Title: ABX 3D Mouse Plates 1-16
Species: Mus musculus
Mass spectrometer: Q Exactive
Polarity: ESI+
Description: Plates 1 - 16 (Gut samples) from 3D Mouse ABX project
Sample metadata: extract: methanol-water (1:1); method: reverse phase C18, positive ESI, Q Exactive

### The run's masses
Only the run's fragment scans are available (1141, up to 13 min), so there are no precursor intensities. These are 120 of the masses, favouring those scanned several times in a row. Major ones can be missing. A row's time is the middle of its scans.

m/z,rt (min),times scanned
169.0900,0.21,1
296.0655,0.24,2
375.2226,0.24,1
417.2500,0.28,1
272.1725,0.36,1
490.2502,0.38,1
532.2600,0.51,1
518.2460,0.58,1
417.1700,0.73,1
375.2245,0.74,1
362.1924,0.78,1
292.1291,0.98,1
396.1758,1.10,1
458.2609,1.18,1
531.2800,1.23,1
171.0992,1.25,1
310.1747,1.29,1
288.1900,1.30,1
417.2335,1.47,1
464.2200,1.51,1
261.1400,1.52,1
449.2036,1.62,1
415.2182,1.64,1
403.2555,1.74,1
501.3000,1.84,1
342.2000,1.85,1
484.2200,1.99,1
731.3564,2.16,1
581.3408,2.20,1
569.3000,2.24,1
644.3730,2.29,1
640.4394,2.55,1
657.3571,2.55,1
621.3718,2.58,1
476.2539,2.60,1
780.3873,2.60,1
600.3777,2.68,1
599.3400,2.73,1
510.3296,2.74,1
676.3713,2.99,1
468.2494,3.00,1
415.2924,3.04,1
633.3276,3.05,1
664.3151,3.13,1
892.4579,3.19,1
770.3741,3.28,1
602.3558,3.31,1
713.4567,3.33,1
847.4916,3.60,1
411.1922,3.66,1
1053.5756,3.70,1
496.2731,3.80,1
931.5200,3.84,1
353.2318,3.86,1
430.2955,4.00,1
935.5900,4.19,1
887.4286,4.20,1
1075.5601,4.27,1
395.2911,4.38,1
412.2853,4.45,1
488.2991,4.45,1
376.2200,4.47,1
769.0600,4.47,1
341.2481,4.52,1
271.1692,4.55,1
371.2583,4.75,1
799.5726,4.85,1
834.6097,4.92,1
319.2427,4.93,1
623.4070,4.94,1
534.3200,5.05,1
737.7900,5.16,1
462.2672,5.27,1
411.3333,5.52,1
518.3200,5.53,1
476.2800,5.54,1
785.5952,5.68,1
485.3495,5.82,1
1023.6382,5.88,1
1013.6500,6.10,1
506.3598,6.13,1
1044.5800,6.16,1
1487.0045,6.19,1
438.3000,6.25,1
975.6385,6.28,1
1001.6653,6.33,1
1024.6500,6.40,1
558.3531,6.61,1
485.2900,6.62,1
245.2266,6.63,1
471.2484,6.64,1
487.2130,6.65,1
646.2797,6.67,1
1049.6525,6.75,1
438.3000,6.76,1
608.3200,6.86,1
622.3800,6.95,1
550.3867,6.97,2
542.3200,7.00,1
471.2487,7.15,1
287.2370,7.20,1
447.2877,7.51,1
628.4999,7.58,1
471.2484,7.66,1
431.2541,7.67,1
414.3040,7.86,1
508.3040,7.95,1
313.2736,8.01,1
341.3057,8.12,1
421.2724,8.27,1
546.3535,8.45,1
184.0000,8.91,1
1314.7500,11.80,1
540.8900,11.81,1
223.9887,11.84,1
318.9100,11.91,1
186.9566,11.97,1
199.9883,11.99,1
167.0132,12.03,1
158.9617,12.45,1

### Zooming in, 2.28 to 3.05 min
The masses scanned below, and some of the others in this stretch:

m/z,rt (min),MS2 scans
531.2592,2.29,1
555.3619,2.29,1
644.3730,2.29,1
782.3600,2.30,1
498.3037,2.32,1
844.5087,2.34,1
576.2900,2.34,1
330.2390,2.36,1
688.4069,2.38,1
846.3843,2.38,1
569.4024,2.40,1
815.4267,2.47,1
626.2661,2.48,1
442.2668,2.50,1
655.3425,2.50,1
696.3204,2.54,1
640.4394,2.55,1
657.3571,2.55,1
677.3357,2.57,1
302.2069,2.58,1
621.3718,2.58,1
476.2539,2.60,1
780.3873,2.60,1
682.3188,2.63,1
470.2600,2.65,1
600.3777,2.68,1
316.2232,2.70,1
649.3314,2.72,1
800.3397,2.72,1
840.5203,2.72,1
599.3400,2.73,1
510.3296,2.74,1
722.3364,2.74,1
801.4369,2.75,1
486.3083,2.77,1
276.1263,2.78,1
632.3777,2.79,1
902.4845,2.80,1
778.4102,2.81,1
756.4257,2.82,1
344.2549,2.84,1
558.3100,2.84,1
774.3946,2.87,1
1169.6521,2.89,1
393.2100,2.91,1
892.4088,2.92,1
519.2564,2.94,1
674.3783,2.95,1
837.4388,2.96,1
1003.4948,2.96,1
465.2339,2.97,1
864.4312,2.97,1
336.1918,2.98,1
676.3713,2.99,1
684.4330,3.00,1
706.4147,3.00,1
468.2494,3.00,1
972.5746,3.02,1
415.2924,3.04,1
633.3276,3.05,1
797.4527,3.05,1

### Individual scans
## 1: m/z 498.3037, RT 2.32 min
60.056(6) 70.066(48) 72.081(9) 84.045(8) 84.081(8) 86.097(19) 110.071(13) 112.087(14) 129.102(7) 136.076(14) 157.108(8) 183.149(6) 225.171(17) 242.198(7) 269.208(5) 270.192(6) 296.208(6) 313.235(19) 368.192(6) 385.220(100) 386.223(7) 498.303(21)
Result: Precursor ion composition C28H38F2N5O+; no structure assigned.
Peaks: 498.303 precursor; 385.220 C22H27F2N4+; 368.192 C22H24F2N3+; 313.235 C19H31F2O+; 269.208 C17H27F2+; 242.198 C11H24N5O+; 225.171 C11H21N4O+; 183.149 C10H19N2O+; 157.108 C6H13N4O+; 136.076 C8H10NO+; 112.087 C5H10N3+; 110.071 C5H8N3+; 86.097 C5H12N+; 84.081 C5H10N+; 84.045 C4H6NO+; 72.081 C4H10N+; 70.066 C4H8N+

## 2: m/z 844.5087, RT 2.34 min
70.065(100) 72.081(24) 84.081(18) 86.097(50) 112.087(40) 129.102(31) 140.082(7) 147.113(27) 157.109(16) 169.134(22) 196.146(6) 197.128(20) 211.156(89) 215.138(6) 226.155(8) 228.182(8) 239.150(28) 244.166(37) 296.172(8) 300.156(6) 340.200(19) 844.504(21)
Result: Small ions: 169.134 C9H17N2O+, 157.109 C6H13N4O+, 147.113 C6H15N2O2+, 140.082 C6H10N3O+, 112.087 C5H10N3+, 86.097 C5H12N+, 84.081 C5H10N+, 72.081 C4H10N+, 70.065 C4H8N+.

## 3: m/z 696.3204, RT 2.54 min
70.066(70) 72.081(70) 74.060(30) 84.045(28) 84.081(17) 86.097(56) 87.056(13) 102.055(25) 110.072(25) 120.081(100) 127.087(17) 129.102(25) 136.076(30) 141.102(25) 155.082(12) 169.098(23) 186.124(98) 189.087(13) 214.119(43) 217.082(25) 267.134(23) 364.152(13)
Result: Ion C30H46N7O12+, likely [M+H]+ of C30H45N7O12; structure open. Estimated probability 0.93. Class: Carboxylic acids and derivatives.
Structure candidates for C30H45N7O12 [M+H]+, most likely first: CC(C)C(NC(=O)C(N)CC(N)=O)C(=O)NC(C(=O)NC(CC(=O)O)C(=O)NC(Cc1ccccc1)C(=O)NC(C(=O)O)C(C)O)C(C)O (in silico) 0.19; other 0.81
Peaks: 267.134 C13H19N2O4+; 217.082 C8H13N2O5+; 214.119 C9H16N3O3+; 189.087 C7H13N2O4+; 186.124 C8H16N3O2+; 169.098 C8H13N2O2+; 155.082 C7H11N2O2+; 141.102 C7H13N2O+; 136.076 C8H10NO+; 127.087 C6H11N2O+; 120.081 C8H10N+; 110.072 C5H8N3+; 102.055 C4H8NO2+; 87.056 C3H7N2O+; 86.097 C5H12N+; 84.081 C5H10N+; 84.045 C4H6NO+; 74.060 C3H8NO+; 72.081 C4H10N+; 70.066 C4H8N+

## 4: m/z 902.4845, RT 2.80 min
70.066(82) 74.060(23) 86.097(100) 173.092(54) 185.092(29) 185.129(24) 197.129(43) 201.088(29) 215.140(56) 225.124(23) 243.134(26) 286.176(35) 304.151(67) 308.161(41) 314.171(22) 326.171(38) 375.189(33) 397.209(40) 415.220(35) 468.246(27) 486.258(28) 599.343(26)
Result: Best ion formula, uncertain: C39H68N9O15+. Estimated probability 0.66.
Peaks: 314.171 C14H24N3O5+; 308.161 C15H22N3O4+; 286.176 C13H24N3O4+; 243.134 C11H19N2O4+; 225.124 C11H17N2O3+; 215.140 C10H19N2O3+; 201.088 C8H13N2O4+; 197.129 C10H17N2O2+; 185.129 C9H17N2O2+; 185.092 C8H13N2O3+; 173.092 C7H13N2O3+; 86.097 C5H12N+; 74.060 C3H8NO+; 70.066 C4H8N+

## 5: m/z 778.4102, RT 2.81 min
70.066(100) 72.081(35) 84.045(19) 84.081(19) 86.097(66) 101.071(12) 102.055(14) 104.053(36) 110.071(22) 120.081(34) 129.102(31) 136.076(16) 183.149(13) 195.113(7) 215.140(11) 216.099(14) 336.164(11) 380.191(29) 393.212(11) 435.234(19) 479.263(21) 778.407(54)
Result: Best ion formula, uncertain: C35H56N9O11+. Another ion of the same compound would help confirm this. Estimated probability 0.54.
Peaks: 778.407 precursor; 336.164 C10H22N7O6+; 215.140 C10H19N2O3+; 195.113 C10H15N2O2+; 183.149 C10H19N2O+; 136.076 C8H10NO+; 120.081 C8H10N+; 110.071 C5H8N3+; 102.055 C4H8NO2+; 101.071 C4H9N2O+; 86.097 C5H12N+; 84.081 C5H10N+; 84.045 C4H6NO+; 72.081 C4H10N+; 70.066 C4H8N+

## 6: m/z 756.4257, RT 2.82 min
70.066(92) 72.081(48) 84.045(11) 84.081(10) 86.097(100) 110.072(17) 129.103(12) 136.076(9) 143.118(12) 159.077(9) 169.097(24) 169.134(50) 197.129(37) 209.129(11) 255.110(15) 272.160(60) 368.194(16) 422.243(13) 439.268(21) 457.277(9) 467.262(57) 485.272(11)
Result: Small ions: 169.134 C9H17N2O+, 159.077 C6H11N2O3+, 143.118 C7H15N2O+, 136.076 C8H10NO+, 110.072 C5H8N3+, 86.097 C5H12N+, 84.081 C5H10N+, 84.045 C4H6NO+, 72.081 C4H10N+, 70.066 C4H8N+.

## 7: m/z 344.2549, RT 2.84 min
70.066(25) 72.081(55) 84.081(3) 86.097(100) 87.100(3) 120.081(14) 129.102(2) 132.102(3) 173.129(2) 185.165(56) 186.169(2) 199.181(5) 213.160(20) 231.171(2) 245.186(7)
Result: Ion C17H34N3O4+, likely [M+H]+ of C17H33N3O4; structure open. Estimated probability 0.98. Class: Polypeptides.
Structure candidates for C17H33N3O4 [M+H]+, most likely first: Val-Ile-Ile, CCC(C)C(NC(=O)C(NC(=O)C(N)C(C)C)C(C)CC)C(=O)O 0.06; Val-Ile-Leu, CCC(C)C(NC(=O)C(N)C(C)C)C(=O)NC(CC(C)C)C(=O)O 0.04; Val-Leu-Ile, CCC(C)C(NC(=O)C(CC(C)C)NC(=O)C(N)C(C)C)C(=O)O 0.03; other 0.87
Peaks: 245.186 C12H25N2O3+ (C5H9NO lost); 213.160 C11H21N2O2+; 199.181 C11H23N2O+; 185.165 C10H21N2O+; 120.081 C8H10N+; 86.097 C5H12N+; 72.081 C4H10N+; 70.066 C4H8N+

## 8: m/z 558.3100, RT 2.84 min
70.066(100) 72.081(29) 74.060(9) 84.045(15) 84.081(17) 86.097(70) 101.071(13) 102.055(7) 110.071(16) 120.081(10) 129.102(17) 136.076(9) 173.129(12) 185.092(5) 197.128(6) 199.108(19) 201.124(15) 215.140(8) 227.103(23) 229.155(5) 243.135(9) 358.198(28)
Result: Small ions: 173.129 C8H17N2O2+, 136.076 C8H10NO+, 120.081 C8H10N+, 110.071 C5H8N3+, 102.055 C4H8NO2+, 101.071 C4H9N2O+, 86.097 C5H12N+, 84.081 C5H10N+, 84.045 C4H6NO+, 74.060 C3H8NO+, 72.081 C4H10N+, 70.066 C4H8N+.

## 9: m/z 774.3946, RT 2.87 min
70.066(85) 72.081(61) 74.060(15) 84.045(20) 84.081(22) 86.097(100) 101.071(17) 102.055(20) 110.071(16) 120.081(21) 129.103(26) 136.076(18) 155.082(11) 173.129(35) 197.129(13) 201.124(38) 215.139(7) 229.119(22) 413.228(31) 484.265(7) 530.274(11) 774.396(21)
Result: Small ions: 173.129 C8H17N2O2+, 136.076 C8H10NO+, 120.081 C8H10N+, 110.071 C5H8N3+, 102.055 C4H8NO2+, 101.071 C4H9N2O+, 86.097 C5H12N+, 84.081 C5H10N+, 84.045 C4H6NO+, 74.060 C3H8NO+, 72.081 C4H10N+, 70.066 C4H8N+.

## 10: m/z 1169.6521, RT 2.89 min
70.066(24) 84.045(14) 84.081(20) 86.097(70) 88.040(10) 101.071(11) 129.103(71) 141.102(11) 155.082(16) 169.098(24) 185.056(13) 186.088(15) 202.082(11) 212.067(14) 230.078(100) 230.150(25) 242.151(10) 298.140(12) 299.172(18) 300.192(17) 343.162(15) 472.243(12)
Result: Small ions: 169.098 C8H13N2O2+, 155.082 C7H11N2O2+, 141.102 C7H13N2O+, 101.071 C4H9N2O+, 88.040 C3H6NO2+, 86.097 C5H12N+, 84.081 C5H10N+, 84.045 C4H6NO+, 70.066 C4H8N+.

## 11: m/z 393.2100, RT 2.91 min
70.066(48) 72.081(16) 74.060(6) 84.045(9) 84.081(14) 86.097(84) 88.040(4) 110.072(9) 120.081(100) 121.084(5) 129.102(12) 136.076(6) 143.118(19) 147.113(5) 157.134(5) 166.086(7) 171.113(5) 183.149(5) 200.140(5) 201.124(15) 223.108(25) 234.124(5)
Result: Small ions: 143.118 C7H15N2O+, 136.076 C8H10NO+, 120.081 C8H10N+, 110.072 C5H8N3+, 86.097 C5H12N+, 84.081 C5H10N+, 84.045 C4H6NO+, 74.060 C3H8NO+, 72.081 C4H10N+, 70.066 C4H8N+. Formula candidates: C14H29N6O7+ 0.21.

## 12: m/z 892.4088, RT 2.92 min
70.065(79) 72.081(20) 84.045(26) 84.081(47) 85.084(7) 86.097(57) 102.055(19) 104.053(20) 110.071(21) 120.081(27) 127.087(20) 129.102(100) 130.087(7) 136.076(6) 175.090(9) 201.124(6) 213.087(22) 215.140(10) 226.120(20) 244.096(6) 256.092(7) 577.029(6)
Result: Small ions: 136.076 C8H10NO+, 130.087 C6H12NO2+, 127.087 C6H11N2O+, 120.081 C8H10N+, 110.071 C5H8N3+, 102.055 C4H8NO2+, 86.097 C5H12N+, 84.081 C5H10N+, 84.045 C4H6NO+, 72.081 C4H10N+, 70.065 C4H8N+.

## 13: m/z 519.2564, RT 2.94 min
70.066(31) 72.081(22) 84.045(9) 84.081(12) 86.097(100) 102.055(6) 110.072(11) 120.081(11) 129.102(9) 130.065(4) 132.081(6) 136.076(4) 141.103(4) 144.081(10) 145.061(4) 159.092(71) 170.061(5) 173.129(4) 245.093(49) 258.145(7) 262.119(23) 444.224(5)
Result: Ion C24H35N6O7+, likely [M+H]+ of C24H34N6O7; structure open. Estimated probability 0.99. Class: Polypeptides.
Structure candidates for C24H34N6O7 [M+H]+, most likely first: CC(C)CC(NC(=O)C(CO)NC(=O)CN)C(=O)NC(Cc1c[nH]c2ccccc12)C(=O)NCC(=O)O (in silico) 0.17; other 0.83
Peaks: 444.224 C22H30N5O5+ (C2H5NO2 lost); 262.119 C13H16N3O3+; 258.145 C11H20N3O4+; 245.093 C13H13N2O3+; 173.129 C8H17N2O2+; 170.061 C11H8NO+; 159.092 C10H11N2+; 144.081 C10H10N+; 141.103 C7H13N2O+; 132.081 C9H10N+; 120.081 C8H10N+; 110.072 C5H8N3+; 102.055 C4H8NO2+; 86.097 C5H12N+; 84.081 C5H10N+; 84.045 C4H6NO+; 72.081 C4H10N+; 70.066 C4H8N+

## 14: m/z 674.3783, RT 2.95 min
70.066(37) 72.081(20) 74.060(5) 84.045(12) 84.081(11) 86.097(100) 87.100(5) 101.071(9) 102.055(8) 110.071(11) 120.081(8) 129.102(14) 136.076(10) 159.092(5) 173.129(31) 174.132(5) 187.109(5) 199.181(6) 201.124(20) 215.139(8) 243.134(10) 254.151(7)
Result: Small ions: 173.129 C8H17N2O2+, 159.092 C10H11N2+, 136.076 C8H10NO+, 120.081 C8H10N+, 110.071 C5H8N3+, 102.055 C4H8NO2+, 101.071 C4H9N2O+, 86.097 C5H12N+, 84.081 C5H10N+, 84.045 C4H6NO+, 74.060 C3H8NO+, 72.081 C4H10N+, 70.066 C4H8N+.

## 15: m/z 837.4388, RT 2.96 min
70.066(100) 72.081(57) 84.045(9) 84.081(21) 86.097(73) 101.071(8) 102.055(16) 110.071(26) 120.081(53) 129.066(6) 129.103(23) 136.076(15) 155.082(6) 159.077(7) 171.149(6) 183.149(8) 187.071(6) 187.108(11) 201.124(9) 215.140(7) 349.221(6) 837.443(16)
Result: Small ions: 155.082 C7H11N2O2+, 129.066 C5H9N2O2+, 120.081 C8H10N+, 110.071 C5H8N3+, 102.055 C4H8NO2+, 101.071 C4H9N2O+, 86.097 C5H12N+, 84.081 C5H10N+, 84.045 C4H6NO+, 72.081 C4H10N+, 70.066 C4H8N+.

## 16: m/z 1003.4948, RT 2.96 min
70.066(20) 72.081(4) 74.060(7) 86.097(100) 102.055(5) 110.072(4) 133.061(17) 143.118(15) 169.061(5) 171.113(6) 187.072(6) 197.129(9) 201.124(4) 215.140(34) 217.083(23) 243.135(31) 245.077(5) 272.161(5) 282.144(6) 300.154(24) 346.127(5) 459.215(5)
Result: Best ion formula, uncertain: C42H71N10O18+. Estimated probability 0.57.
Peaks: 346.127 C14H16N7O4+; 300.154 C9H18N9O3+; 245.077 C9H13N2O6+; 215.140 C10H19N2O3+; 197.129 C10H17N2O2+; 171.113 C8H15N2O2+; 169.061 C7H9N2O3+; 143.118 C7H15N2O+; 133.061 C4H9N2O3+; 110.072 C5H8N3+; 102.055 C4H8NO2+; 86.097 C5H12N+; 74.060 C3H8NO+; 72.081 C4H10N+; 70.066 C4H8N+

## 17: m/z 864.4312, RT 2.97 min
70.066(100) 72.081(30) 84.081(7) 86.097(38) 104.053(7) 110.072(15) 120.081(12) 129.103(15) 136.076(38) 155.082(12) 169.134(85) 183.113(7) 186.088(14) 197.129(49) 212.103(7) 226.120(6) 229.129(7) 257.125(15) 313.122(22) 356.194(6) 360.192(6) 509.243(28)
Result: Small ions: 169.134 C9H17N2O+, 155.082 C7H11N2O2+, 136.076 C8H10NO+, 120.081 C8H10N+, 86.097 C5H12N+, 84.081 C5H10N+, 72.081 C4H10N+, 70.066 C4H8N+.

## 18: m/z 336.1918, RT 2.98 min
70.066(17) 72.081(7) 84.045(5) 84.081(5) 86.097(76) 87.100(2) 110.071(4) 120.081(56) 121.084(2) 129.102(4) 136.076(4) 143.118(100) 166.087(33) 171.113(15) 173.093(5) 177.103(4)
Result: Ion C17H26N3O4+, likely [M+H]+ of C17H25N3O4; structure open. Estimated probability 0.98.
Structure candidates for C17H25N3O4 [M+H]+, most likely first: Gly-Ile-Phe, CCC(C)C(NC(=O)CN)C(=O)NC(Cc1ccccc1)C(=O)O 0.22; Gly-Leu-Phe, CC(C)CC(NC(=O)CN)C(=O)NC(Cc1ccccc1)C(=O)O 0.19; other 0.59
Peaks: 173.093 C7H13N2O3+; 171.113 C8H15N2O2+; 166.087 C9H12NO2+; 143.118 C7H15N2O+; 120.081 C8H10N+; 86.097 C5H12N+; 84.081 C5H10N+; 84.045 C4H6NO+; 72.081 C4H10N+; 70.066 C4H8N+

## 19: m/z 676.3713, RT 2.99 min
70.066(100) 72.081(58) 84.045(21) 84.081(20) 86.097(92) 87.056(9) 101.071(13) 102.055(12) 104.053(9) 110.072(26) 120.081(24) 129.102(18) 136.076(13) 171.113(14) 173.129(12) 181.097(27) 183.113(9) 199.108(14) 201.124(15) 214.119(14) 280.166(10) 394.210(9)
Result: Ion C32H50N7O9+, likely [M+H]+ of C32H49N7O9; structure open. Estimated probability 0.84.
Peaks: 394.210 C18H28N5O5+; 280.166 C14H22N3O3+; 214.119 C9H16N3O3+; 201.124 C9H17N2O3+; 199.108 C9H15N2O3+; 183.113 C9H15N2O2+; 181.097 C9H13N2O2+; 173.129 C8H17N2O2+; 171.113 C8H15N2O2+; 136.076 C8H10NO+; 120.081 C8H10N+; 110.072 C5H8N3+; 102.055 C4H8NO2+; 101.071 C4H9N2O+; 87.056 C3H7N2O+; 86.097 C5H12N+; 84.081 C5H10N+; 84.045 C4H6NO+; 72.081 C4H10N+; 70.066 C4H8N+

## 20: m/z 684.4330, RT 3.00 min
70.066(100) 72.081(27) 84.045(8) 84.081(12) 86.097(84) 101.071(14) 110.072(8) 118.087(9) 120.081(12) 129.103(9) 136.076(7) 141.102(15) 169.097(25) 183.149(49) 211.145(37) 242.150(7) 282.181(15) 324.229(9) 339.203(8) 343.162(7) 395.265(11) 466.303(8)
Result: Best ion formula, uncertain: C32H58N7O9+. Estimated probability 0.66.
Peaks: 343.162 C14H23N4O6+; 324.229 C17H30N3O3+; 282.181 C14H24N3O3+; 242.150 C11H20N3O3+; 211.145 C11H19N2O2+; 183.149 C10H19N2O+; 169.097 C8H13N2O2+; 141.102 C7H13N2O+; 136.076 C8H10NO+; 120.081 C8H10N+; 118.087 C5H12NO2+; 110.072 C5H8N3+; 101.071 C4H9N2O+; 86.097 C5H12N+; 84.081 C5H10N+; 84.045 C4H6NO+; 72.081 C4H10N+; 70.066 C4H8N+

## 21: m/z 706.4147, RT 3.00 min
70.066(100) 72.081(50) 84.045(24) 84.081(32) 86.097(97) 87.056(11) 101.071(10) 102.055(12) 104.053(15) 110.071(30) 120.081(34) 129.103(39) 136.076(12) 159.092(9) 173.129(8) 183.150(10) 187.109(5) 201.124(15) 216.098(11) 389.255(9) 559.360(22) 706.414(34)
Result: Small ions: 173.129 C8H17N2O2+, 159.092 C10H11N2+, 136.076 C8H10NO+, 120.081 C8H10N+, 110.071 C5H8N3+, 102.055 C4H8NO2+, 101.071 C4H9N2O+, 87.056 C3H7N2O+, 86.097 C5H12N+, 84.081 C5H10N+, 84.045 C4H6NO+, 72.081 C4H10N+, 70.066 C4H8N+.

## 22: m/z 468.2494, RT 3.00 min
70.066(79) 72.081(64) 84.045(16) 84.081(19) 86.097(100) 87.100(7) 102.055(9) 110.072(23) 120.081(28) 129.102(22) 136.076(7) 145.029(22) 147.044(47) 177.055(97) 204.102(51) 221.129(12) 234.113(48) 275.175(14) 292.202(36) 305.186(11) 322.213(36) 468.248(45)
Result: Tentatively COc1cc(C=CC(=O)N(CCCCN)CCCNC(=O)C=Cc2ccc(O)cc2)ccc1O or a related isomer (C26H33N3O5, [M+H]+). Estimated probability 0.52. Class: Cinnamic acids and derivatives.
Structure candidates for C26H33N3O5 [M+H]+, most likely first: COc1cc(C=CC(=O)N(CCCCN)CCCNC(=O)C=Cc2ccc(O)cc2)ccc1O 0.09; COc1cc(C=CC(=O)NCCCCNCCCNC(=O)C=Cc2ccc(O)cc2)ccc1O 0.07; COc1cc(C=CC(=O)NCCCN(CCCCN)C(=O)C=Cc2ccc(O)cc2)ccc1O 0.06; COc1cc(C=CC(=O)NCCCNCCCCNC(=O)C=Cc2ccc(O)cc2)ccc1O 0.06; other 0.72
Peaks: 468.248 precursor; 322.213 C17H28N3O3+; 305.186 C17H25N2O3+; 292.202 C16H26N3O2+; 275.175 C16H23N2O2+; 234.113 C13H16NO3+; 221.129 C12H17N2O2+; 204.102 C12H14NO2+; 177.055 C10H9O3+; 147.044 C9H7O2+; 145.029 C9H5O2+; 136.076 C8H10NO+; 120.081 C8H10N+; 110.072 C5H8N3+; 102.055 C4H8NO2+; 86.097 C5H12N+; 84.081 C5H10N+; 84.045 C4H6NO+; 72.081 C4H10N+; 70.066 C4H8N+

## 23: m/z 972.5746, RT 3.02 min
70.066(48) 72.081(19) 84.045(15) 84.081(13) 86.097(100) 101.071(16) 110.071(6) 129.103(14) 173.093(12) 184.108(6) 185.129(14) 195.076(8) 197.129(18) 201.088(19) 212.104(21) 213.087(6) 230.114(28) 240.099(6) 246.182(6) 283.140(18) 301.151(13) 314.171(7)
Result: Small ions: 173.093 C7H13N2O3+, 110.071 C5H8N3+, 101.071 C4H9N2O+, 86.097 C5H12N+, 84.081 C5H10N+, 84.045 C4H6NO+, 72.081 C4H10N+, 70.066 C4H8N+.

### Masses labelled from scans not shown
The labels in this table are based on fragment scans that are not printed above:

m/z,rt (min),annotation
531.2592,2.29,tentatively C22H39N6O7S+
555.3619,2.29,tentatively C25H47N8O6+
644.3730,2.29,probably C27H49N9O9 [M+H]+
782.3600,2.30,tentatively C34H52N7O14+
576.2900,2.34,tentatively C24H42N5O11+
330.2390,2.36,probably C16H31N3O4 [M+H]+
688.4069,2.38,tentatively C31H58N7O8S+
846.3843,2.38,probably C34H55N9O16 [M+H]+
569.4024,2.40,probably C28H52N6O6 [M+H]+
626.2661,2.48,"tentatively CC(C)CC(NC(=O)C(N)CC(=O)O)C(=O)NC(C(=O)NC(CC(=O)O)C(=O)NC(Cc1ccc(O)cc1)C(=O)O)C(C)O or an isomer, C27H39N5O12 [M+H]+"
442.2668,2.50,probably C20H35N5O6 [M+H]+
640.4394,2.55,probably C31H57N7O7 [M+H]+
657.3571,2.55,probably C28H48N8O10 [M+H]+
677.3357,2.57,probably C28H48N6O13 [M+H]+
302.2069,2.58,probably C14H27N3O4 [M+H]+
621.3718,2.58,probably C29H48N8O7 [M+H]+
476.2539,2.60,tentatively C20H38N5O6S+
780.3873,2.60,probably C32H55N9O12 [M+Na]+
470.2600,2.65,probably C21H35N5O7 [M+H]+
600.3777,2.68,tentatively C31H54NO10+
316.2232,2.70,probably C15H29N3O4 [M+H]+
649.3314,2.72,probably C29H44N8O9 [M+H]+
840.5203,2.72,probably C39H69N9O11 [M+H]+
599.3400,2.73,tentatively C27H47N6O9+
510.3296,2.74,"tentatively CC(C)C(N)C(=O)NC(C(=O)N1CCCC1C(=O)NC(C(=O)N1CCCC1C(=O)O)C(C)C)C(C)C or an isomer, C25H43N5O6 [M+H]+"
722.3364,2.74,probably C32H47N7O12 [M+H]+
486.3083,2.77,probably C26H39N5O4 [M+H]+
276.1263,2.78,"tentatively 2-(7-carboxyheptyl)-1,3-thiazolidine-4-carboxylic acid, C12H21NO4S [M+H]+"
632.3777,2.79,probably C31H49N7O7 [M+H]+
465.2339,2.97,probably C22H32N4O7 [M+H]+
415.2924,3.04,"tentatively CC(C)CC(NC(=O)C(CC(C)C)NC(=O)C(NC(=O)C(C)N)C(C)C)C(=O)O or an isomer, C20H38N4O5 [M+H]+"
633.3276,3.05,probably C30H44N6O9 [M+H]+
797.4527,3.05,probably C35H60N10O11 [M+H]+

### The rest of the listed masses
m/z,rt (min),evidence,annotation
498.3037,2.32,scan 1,C28H38F2N5O+
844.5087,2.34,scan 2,unknown
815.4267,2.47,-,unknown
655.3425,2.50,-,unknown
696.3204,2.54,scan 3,probably C30H45N7O12 [M+H]+
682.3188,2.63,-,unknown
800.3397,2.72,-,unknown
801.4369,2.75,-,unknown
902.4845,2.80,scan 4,tentatively C39H68N9O15+
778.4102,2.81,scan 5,tentatively C35H56N9O11+
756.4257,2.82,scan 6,unknown
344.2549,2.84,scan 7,probably C17H33N3O4 [M+H]+
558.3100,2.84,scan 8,unknown
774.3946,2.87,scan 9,unknown
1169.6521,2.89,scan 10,unknown
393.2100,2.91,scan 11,unknown
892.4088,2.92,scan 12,unknown
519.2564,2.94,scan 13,probably C24H34N6O7 [M+H]+
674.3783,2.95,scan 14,unknown
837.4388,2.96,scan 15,unknown
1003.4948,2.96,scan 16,tentatively C42H71N10O18+
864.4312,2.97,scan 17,unknown
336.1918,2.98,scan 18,probably C17H25N3O4 [M+H]+
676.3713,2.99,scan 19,probably C32H49N7O9 [M+H]+
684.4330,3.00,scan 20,tentatively C32H58N7O9+
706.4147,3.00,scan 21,unknown
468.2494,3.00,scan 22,"tentatively COc1cc(C=CC(=O)N(CCCCN)CCCNC(=O)C=Cc2ccc(O)cc2)ccc1O or an isomer, C26H33N3O5 [M+H]+"
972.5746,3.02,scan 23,unknown